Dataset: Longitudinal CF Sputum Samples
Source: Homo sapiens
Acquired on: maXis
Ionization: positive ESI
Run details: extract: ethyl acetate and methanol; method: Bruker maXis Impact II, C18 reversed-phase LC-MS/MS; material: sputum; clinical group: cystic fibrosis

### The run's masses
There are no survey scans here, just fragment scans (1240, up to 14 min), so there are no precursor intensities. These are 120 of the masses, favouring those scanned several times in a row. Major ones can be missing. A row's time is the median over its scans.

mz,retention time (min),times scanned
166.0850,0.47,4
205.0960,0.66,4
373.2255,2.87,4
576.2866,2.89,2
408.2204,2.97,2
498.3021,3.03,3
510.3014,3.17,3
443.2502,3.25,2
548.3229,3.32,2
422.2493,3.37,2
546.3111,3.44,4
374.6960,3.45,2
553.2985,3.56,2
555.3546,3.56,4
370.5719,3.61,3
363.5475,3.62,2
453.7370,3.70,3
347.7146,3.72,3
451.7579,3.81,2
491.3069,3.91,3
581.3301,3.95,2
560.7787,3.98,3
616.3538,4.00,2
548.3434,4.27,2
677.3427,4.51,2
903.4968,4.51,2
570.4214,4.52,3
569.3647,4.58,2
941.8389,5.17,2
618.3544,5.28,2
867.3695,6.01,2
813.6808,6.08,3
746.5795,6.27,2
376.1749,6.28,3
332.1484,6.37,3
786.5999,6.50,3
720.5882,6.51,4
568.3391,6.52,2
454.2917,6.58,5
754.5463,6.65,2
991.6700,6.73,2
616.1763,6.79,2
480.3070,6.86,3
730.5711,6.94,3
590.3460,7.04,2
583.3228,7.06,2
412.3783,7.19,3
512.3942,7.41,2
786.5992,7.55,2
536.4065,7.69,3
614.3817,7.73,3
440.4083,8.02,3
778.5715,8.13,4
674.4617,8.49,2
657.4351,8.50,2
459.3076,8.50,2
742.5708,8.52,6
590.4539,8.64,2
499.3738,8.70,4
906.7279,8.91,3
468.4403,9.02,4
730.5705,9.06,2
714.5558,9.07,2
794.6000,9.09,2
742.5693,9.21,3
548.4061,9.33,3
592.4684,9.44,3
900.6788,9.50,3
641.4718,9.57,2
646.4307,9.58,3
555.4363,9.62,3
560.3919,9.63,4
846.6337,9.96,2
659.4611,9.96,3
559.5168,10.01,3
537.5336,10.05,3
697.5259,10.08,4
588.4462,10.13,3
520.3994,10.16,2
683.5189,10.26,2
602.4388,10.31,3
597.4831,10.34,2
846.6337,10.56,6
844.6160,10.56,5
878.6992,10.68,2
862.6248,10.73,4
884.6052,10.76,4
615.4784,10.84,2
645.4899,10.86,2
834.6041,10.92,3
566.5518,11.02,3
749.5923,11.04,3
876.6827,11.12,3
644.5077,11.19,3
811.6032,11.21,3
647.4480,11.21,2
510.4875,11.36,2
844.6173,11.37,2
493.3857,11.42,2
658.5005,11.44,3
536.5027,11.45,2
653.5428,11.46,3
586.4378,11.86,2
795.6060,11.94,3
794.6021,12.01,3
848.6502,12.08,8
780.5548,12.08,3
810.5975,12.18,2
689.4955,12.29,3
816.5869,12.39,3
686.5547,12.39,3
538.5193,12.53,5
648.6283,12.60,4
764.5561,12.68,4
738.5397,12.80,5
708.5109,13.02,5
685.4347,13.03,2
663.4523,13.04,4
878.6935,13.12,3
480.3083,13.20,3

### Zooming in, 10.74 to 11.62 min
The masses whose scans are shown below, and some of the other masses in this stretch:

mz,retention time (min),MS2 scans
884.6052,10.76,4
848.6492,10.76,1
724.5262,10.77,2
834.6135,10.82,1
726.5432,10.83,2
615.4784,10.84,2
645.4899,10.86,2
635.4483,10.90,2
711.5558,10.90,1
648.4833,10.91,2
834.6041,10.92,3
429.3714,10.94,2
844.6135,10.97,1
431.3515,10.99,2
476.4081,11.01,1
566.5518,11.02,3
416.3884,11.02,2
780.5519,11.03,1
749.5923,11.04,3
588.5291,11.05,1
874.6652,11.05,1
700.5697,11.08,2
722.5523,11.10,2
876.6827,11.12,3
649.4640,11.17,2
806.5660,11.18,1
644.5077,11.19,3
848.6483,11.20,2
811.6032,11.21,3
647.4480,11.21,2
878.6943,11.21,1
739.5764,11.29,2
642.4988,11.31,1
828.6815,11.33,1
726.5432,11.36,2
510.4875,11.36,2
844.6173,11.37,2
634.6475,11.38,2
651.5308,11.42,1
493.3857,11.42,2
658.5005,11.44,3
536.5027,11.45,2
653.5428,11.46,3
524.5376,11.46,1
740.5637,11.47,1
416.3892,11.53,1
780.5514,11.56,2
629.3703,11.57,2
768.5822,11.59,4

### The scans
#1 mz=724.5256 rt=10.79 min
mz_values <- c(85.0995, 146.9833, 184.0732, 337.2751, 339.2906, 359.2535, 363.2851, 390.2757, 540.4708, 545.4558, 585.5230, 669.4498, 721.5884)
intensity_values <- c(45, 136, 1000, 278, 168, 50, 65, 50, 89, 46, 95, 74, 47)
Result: Best ion formula, uncertain: C41H75NO7P+.

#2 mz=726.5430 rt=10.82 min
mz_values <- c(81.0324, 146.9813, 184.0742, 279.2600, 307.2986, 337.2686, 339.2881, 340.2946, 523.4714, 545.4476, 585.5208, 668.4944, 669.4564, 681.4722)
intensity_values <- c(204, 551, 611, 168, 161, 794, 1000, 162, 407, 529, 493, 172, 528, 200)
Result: Best ion formula, uncertain: C41H77NO7P+.

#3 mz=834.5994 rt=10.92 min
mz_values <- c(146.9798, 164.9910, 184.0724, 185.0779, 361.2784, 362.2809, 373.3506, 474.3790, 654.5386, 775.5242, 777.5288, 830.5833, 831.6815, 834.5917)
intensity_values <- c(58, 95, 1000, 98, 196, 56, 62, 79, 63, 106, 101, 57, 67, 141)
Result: Ion C48H85NO8P+, likely [M+H]+ of C48H84NO8P; structure open. Likely class: Glycerophospholipids.
Peaks:
775.5242 C45H76O8P+
777.5288 C44H76NO8P+•
834.5917 C48H85NO8P+ (precursor)

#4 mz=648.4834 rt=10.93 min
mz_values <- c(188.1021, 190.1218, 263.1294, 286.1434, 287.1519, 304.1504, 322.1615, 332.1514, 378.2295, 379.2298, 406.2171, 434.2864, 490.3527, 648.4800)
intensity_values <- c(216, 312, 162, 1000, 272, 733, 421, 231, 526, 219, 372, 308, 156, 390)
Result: Best ion formula, uncertain: C38H66NO7+. A better scan would help confirm this.

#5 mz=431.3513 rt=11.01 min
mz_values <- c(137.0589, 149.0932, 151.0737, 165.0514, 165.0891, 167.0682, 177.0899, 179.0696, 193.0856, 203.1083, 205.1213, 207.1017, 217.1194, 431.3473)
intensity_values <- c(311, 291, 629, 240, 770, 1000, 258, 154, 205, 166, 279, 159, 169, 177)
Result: Best ion formula, uncertain: C28H47O3+.
Peaks:
137.0589 C8H9O2+
151.0737 C9H11O2+
165.0891 C10H13O2+
167.0682 C9H11O3+
177.0899 C11H13O2+
179.0696 C10H11O3+
193.0856 C11H13O3+
205.1213 C13H17O2+
431.3473 C28H47O3+ (precursor)
Ranked candidates for C28H46O3 [M+H]+:
CC1=C(C)C2=C(CCC(C)(CCCC(C)CCCC(C)CCCC(C)C)O2)C(=O)C1=O, p=0.11
CC(=CCC1=C(O)C(C)=C(C)C(=O)C1=O)CCCC(C)CCCC(C)CCCC(C)C, p=0.06
Cc1c(O)cc2c(c1C)OC(C)(CCCC(C)CCCC(C)CCCC(C)C)CC2=O, p=0.05
Cc1c(O)cc2c(c1C=O)OC(C)(CCCC(C)CCCC(C)CCCC(C)C)CC2, p=0.03
other, p=0.75

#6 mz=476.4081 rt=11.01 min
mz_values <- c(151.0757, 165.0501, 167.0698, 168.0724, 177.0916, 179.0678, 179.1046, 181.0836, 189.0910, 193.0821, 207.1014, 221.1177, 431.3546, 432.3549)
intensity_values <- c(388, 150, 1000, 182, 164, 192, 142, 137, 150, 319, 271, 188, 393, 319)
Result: Best ion formula, uncertain: C30H54NO3+. A better scan would help confirm this.

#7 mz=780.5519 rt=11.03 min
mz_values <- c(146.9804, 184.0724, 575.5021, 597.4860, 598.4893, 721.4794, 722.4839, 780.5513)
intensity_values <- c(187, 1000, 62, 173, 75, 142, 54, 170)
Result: Best ion formula, uncertain: C42H80NNaO8P+. Likely class: Glycerophospholipids.
Peaks:
146.9804 C2H5NaO4P+
597.4860 C39H65O4+
780.5513 C42H80NNaO8P+ (precursor)

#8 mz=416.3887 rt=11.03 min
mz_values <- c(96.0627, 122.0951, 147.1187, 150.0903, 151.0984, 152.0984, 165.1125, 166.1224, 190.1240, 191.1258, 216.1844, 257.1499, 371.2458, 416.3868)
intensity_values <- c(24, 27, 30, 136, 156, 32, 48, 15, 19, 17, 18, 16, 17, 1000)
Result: Best ion formula, uncertain: C28H50NO+. A better scan would help confirm this.
Peaks:
122.0951 C8H12N+
150.0903 C9H12NO+
151.0984 C9H13NO+•
166.1224 C10H16NO+
416.3868 C28H50NO+ (precursor)

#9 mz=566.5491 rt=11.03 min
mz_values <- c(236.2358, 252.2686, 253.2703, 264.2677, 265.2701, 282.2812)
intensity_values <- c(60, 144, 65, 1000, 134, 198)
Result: Tentatively the lipid Cer 36:1;O2 (C36H71NO3, [M+H]+). A better scan would help confirm this.
Peaks:
236.2358 C16H30N+
264.2677 C18H34N+

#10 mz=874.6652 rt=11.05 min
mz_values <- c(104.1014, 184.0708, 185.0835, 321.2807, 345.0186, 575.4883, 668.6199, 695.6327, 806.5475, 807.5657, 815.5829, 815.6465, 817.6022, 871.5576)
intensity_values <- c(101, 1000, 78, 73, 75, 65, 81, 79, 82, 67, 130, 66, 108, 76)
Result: Best ion formula, uncertain: C52H93NO7P+.
Peaks:
817.6022 C49H86O7P+

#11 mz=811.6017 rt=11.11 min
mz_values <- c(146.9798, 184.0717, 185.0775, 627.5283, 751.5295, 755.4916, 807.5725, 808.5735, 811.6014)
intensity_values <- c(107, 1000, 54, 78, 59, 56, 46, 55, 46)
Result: Likely the lipid PC 38:4 (C46H84NO8P, [M+H]+). The selected precursor is its M+1 isotope peak.

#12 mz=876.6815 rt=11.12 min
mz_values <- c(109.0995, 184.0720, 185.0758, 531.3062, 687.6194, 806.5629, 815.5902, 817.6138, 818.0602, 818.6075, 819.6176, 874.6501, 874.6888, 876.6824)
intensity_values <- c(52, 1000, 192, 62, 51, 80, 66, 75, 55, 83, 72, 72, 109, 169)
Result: Lipid PC O-44:6 (C52H94NO7P, [M+H]+); chains and positions are not fixed. A better scan would help confirm this.
Peaks:
109.0995 C8H13+
819.6176 C49H88O7P+
876.6824 C52H95NO7P+ (precursor)

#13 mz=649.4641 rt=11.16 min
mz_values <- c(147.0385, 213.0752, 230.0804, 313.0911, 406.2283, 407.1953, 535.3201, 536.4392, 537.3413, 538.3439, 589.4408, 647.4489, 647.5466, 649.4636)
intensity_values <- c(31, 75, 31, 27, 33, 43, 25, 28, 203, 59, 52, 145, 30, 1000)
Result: Best ion formula, uncertain: C38H65O8+. A better scan would help confirm this.

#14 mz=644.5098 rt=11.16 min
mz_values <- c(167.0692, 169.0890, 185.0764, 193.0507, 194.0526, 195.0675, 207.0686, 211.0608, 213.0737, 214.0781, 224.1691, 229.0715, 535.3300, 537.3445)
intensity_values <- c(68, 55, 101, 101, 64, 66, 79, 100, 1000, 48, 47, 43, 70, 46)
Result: Best ion formula, uncertain: C36H70NO8+. A better scan would help confirm this.
Peaks:
167.0692 C9H11O3+
213.0737 C10H13O5+

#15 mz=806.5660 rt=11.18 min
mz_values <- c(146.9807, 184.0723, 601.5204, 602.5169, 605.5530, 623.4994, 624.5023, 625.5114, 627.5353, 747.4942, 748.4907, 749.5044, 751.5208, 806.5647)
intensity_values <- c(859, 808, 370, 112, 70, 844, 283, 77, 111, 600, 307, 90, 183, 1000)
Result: The ion is C46H81NO8P+. Likely class: Glycerophospholipids.
Peaks:
627.5353 C44H69NO+•
747.4942 C43H72O8P+
749.5044 C43H74O8P+
751.5208 C43H76O8P+

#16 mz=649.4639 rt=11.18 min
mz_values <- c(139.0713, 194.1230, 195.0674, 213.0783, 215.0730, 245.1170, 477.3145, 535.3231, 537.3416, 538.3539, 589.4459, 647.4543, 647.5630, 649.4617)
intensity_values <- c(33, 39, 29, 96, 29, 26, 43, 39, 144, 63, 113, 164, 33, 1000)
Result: Best ion formula, uncertain: C38H65O8+. A better scan would help confirm this.

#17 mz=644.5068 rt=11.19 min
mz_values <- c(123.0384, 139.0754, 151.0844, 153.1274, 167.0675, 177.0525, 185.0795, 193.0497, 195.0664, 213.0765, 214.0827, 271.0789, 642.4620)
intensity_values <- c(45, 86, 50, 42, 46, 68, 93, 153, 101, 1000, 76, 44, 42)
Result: Best ion formula, uncertain: C36H70NO8+.
Peaks:
177.0525 C10H9O3+
185.0795 C9H13O4+
195.0664 C13H9NO+•
213.0765 C13H11NO2+•
271.0789 C12H15O7+

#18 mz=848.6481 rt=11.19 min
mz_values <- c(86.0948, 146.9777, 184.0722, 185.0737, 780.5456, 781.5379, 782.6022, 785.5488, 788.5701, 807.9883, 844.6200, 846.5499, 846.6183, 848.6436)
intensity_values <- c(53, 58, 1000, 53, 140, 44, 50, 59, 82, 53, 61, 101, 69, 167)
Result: Tentatively the lipid PC O-42:6 (C50H90NO7P, [M+H]+).
Peaks:
782.6022 C45H85NO7P+
848.6436 C50H91NO7P+ (precursor)

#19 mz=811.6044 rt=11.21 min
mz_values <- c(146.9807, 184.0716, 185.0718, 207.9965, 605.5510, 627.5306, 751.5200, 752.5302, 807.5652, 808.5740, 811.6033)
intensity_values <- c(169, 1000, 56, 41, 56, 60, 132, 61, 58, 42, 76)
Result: Tentatively the lipid PC 38:4 (C46H84NO8P, [M+H]+). The selected precursor is its M+1 isotope peak.

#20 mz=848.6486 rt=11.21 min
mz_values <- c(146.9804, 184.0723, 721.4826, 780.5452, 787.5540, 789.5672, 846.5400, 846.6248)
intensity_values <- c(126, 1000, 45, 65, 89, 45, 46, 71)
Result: Ion C50H91NO7P+, likely [M+H]+ of C50H90NO7P; structure open. A better scan would help confirm this.

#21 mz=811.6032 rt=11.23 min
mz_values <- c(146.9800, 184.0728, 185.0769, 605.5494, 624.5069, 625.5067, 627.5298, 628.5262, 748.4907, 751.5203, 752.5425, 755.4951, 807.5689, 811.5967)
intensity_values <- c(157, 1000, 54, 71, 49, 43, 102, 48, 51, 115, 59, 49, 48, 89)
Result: Likely the lipid PC 38:4 (C46H84NO8P, [M+H]+). The selected precursor is its M+1 isotope peak.

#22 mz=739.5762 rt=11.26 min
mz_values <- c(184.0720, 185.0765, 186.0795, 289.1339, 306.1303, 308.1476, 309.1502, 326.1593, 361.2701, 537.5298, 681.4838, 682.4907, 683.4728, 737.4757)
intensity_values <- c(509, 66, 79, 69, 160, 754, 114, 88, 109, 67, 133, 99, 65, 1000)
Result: Best ion formula, uncertain: C42H80N2O6P+. A better scan would help confirm this.

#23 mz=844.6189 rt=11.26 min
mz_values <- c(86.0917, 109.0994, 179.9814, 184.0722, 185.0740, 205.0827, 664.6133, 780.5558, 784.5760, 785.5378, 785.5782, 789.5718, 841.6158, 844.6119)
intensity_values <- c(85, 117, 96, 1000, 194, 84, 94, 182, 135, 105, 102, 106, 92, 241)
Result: Tentatively the lipid PC 42:6 (C50H88NO8P, [M+H-H2O]+).
Peaks:
785.5782 C48H82O6P+
789.5718 C47H82O7P+
844.6119 C50H87NO7P+ (precursor)

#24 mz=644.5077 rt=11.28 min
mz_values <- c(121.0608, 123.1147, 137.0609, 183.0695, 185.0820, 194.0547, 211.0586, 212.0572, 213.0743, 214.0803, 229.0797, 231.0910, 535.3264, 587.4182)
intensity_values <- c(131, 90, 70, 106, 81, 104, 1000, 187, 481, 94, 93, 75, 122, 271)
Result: Best ion formula, uncertain: C36H70NO8+. A better scan would help confirm this.
Peaks:
211.0586 C10H11O5+
213.0743 C10H13O5+

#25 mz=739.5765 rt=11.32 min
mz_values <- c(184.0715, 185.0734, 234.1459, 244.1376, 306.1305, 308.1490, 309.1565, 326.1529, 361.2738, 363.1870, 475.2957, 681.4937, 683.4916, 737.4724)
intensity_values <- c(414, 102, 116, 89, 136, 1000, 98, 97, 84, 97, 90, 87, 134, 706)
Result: Best ion formula, uncertain: C42H80N2O6P+. A better scan would help confirm this.

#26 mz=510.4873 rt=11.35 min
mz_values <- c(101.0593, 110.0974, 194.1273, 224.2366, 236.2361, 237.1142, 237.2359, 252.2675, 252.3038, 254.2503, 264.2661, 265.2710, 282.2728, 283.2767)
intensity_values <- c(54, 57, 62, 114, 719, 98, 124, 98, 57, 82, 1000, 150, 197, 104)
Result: Tentatively the lipid Cer 32:1;O2 (C32H63NO3, [M+H]+). A better scan would help confirm this.
Peaks:
101.0593 C5H9O2+
224.2366 C15H30N+
236.2361 C16H30N+
252.2675 C17H34N+
264.2661 C18H34N+

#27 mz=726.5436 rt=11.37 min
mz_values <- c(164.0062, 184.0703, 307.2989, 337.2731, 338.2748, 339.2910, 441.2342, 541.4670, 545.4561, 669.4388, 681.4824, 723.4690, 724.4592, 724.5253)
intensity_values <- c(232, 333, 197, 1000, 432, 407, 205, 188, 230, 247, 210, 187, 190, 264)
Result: Ion C41H77NO7P+, likely [M+H]+ of C41H76NO7P; structure open.

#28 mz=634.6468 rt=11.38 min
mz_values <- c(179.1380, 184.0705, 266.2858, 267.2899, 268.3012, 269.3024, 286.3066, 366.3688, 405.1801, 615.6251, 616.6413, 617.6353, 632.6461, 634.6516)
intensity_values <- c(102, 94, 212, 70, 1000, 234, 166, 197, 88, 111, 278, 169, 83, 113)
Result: Ion C42H84NO2+, likely [M+H]+ of C42H83NO2; structure open.

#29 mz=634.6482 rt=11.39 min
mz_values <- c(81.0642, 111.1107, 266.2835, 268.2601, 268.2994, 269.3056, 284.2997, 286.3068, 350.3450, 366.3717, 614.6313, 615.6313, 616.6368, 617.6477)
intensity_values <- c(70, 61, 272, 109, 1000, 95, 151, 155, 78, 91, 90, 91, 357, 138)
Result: Ion C42H84NO2+, likely [M+H]+ of C42H83NO2; structure open.
Peaks:
266.2835 C18H36N+
268.2994 C18H38N+
366.3717 C24H48NO+
616.6368 C42H82NO+

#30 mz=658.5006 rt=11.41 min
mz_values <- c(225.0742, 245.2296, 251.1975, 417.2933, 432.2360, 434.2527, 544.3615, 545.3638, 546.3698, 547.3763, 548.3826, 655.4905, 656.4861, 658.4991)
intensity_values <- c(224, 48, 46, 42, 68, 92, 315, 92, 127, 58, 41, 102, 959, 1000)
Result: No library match. Candidate ion formulas, none certain: C40H68NO6+, score 0.22.

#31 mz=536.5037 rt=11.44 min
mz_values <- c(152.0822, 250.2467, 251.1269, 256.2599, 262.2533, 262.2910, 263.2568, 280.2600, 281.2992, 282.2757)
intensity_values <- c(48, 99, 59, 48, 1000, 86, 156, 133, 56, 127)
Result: The ion is C34H66NO3+. A better scan would help confirm this.

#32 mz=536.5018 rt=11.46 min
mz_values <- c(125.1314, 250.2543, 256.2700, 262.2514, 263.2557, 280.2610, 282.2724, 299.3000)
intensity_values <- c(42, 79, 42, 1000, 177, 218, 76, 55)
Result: Tentatively the lipid Cer 34:2;O2 (C34H65NO3, [M+H]+). A better scan would help confirm this.
Peaks:
125.1314 C9H17+
262.2514 C18H32N+
280.2610 C18H34NO+

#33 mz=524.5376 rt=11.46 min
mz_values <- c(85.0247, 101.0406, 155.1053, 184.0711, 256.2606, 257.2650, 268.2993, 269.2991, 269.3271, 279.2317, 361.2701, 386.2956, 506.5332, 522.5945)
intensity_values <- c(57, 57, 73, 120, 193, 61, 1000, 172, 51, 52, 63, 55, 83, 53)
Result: The ion is C34H70NO2+. A better scan would help confirm this.
Peaks:
155.1053 C9H15O2+
256.2606 C16H34NO+
268.2993 C18H38N+

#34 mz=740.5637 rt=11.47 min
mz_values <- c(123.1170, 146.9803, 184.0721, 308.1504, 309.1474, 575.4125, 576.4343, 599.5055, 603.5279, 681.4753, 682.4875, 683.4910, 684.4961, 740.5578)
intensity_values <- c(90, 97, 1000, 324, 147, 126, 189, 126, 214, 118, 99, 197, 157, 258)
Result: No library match. Candidate ion formulas, none certain: C40H79NNaO9+, score 0.23. Precursor loses C4H8 to 684.4961.

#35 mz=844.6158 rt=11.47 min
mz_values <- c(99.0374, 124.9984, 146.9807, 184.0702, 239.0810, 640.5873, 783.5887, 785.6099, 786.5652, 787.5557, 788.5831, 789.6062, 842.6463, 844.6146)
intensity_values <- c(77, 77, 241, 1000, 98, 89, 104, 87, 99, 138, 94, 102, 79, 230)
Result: Best ion formula, uncertain: C50H87NO7P+. A better scan would help confirm this.

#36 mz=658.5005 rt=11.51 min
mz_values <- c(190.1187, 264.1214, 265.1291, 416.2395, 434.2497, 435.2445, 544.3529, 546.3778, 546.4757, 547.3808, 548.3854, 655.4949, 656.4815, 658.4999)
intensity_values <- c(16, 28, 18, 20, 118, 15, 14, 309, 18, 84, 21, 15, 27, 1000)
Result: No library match. Candidate ion formulas, none certain: C40H68NO6+, score 0.19.

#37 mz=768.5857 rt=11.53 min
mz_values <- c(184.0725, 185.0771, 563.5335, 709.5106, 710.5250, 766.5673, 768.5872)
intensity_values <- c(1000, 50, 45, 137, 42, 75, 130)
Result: Best ion formula, uncertain: C44H83NO7P+. A better scan would help confirm this.
Peaks:
563.5335 C37H71O3+
709.5106 C41H74O7P+
768.5872 C44H83NO7P+ (precursor)

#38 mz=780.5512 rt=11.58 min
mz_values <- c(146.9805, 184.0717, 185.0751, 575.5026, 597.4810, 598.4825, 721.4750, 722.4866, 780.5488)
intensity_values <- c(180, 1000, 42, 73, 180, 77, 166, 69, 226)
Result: Best ion formula, uncertain: C42H80NNaO8P+. Likely class: Glycerophospholipids.
Peaks:
146.9805 C2H5NaO4P+
721.4750 C39H71NaO8P+
780.5488 C42H80NNaO8P+ (precursor)

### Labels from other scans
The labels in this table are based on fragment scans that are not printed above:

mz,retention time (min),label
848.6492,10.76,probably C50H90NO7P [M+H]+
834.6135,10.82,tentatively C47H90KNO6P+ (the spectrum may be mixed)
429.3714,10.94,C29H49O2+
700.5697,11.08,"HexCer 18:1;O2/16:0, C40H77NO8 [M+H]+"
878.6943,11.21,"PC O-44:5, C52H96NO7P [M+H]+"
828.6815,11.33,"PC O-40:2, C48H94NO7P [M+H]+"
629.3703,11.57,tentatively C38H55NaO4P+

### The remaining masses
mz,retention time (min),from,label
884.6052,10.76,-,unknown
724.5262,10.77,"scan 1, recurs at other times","tentatively C41H75NO7P+ (perhaps background, or a peak's tail)"
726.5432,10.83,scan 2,tentatively C41H77NO7P+
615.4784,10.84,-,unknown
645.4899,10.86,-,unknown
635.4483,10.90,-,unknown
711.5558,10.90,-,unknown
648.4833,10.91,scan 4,tentatively C38H66NO7+
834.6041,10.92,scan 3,probably C48H84NO8P [M+H]+
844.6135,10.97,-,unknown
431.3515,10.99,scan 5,tentatively C28H47O3+
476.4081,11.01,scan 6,tentatively C30H54NO3+
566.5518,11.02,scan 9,"tentatively Cer 36:1;O2, C36H71NO3 [M+H]+"
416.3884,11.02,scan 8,tentatively C28H50NO+
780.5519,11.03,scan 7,tentatively C42H80NNaO8P+
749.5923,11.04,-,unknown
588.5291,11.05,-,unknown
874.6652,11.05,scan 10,tentatively C52H93NO7P+
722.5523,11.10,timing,probably [M+Na]+ of the molecule that gives 700.5697 (HexCer 18:1;O2/16:0)
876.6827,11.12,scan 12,"likely PC O-44:6, C52H94NO7P [M+H]+"
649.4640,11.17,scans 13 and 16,tentatively C38H65O8+
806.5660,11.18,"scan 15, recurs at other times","C46H81NO8P+ (perhaps background, or a peak's tail)"
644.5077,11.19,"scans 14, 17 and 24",tentatively C36H70NO8+
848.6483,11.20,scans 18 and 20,"tentatively PC O-42:6, C50H90NO7P [M+H]+"
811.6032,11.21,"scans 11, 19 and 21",perhaps an isotope peak of C46H85NO8P+
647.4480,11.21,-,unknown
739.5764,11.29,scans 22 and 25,tentatively C42H80N2O6P+
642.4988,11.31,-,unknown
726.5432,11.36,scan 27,probably C41H76NO7P [M+H]+
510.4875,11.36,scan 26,"tentatively Cer 32:1;O2, C32H63NO3 [M+H]+"
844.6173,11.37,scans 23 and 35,"tentatively PC 42:6, C50H88NO8P [M+H-H2O]+"
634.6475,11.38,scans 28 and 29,probably C42H83NO2 [M+H]+
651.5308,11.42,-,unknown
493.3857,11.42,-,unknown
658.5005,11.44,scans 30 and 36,unknown
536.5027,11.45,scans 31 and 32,"tentatively Cer 34:2;O2, C34H65NO3 [M+H]+"
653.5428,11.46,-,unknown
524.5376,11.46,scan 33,probably C34H70NO2+
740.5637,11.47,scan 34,unknown
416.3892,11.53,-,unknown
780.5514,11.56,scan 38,tentatively C42H80NNaO8P+
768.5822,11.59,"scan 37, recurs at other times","tentatively C44H83NO7P+ (perhaps background, or a peak's tail)"

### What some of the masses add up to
- At 11.08 min, 2 masses probably come from one molecule, HexCer 18:1;O2/16:0 (C40H77NO8): 700.5697 [M+H]+ and 722.5523 [M+Na]+.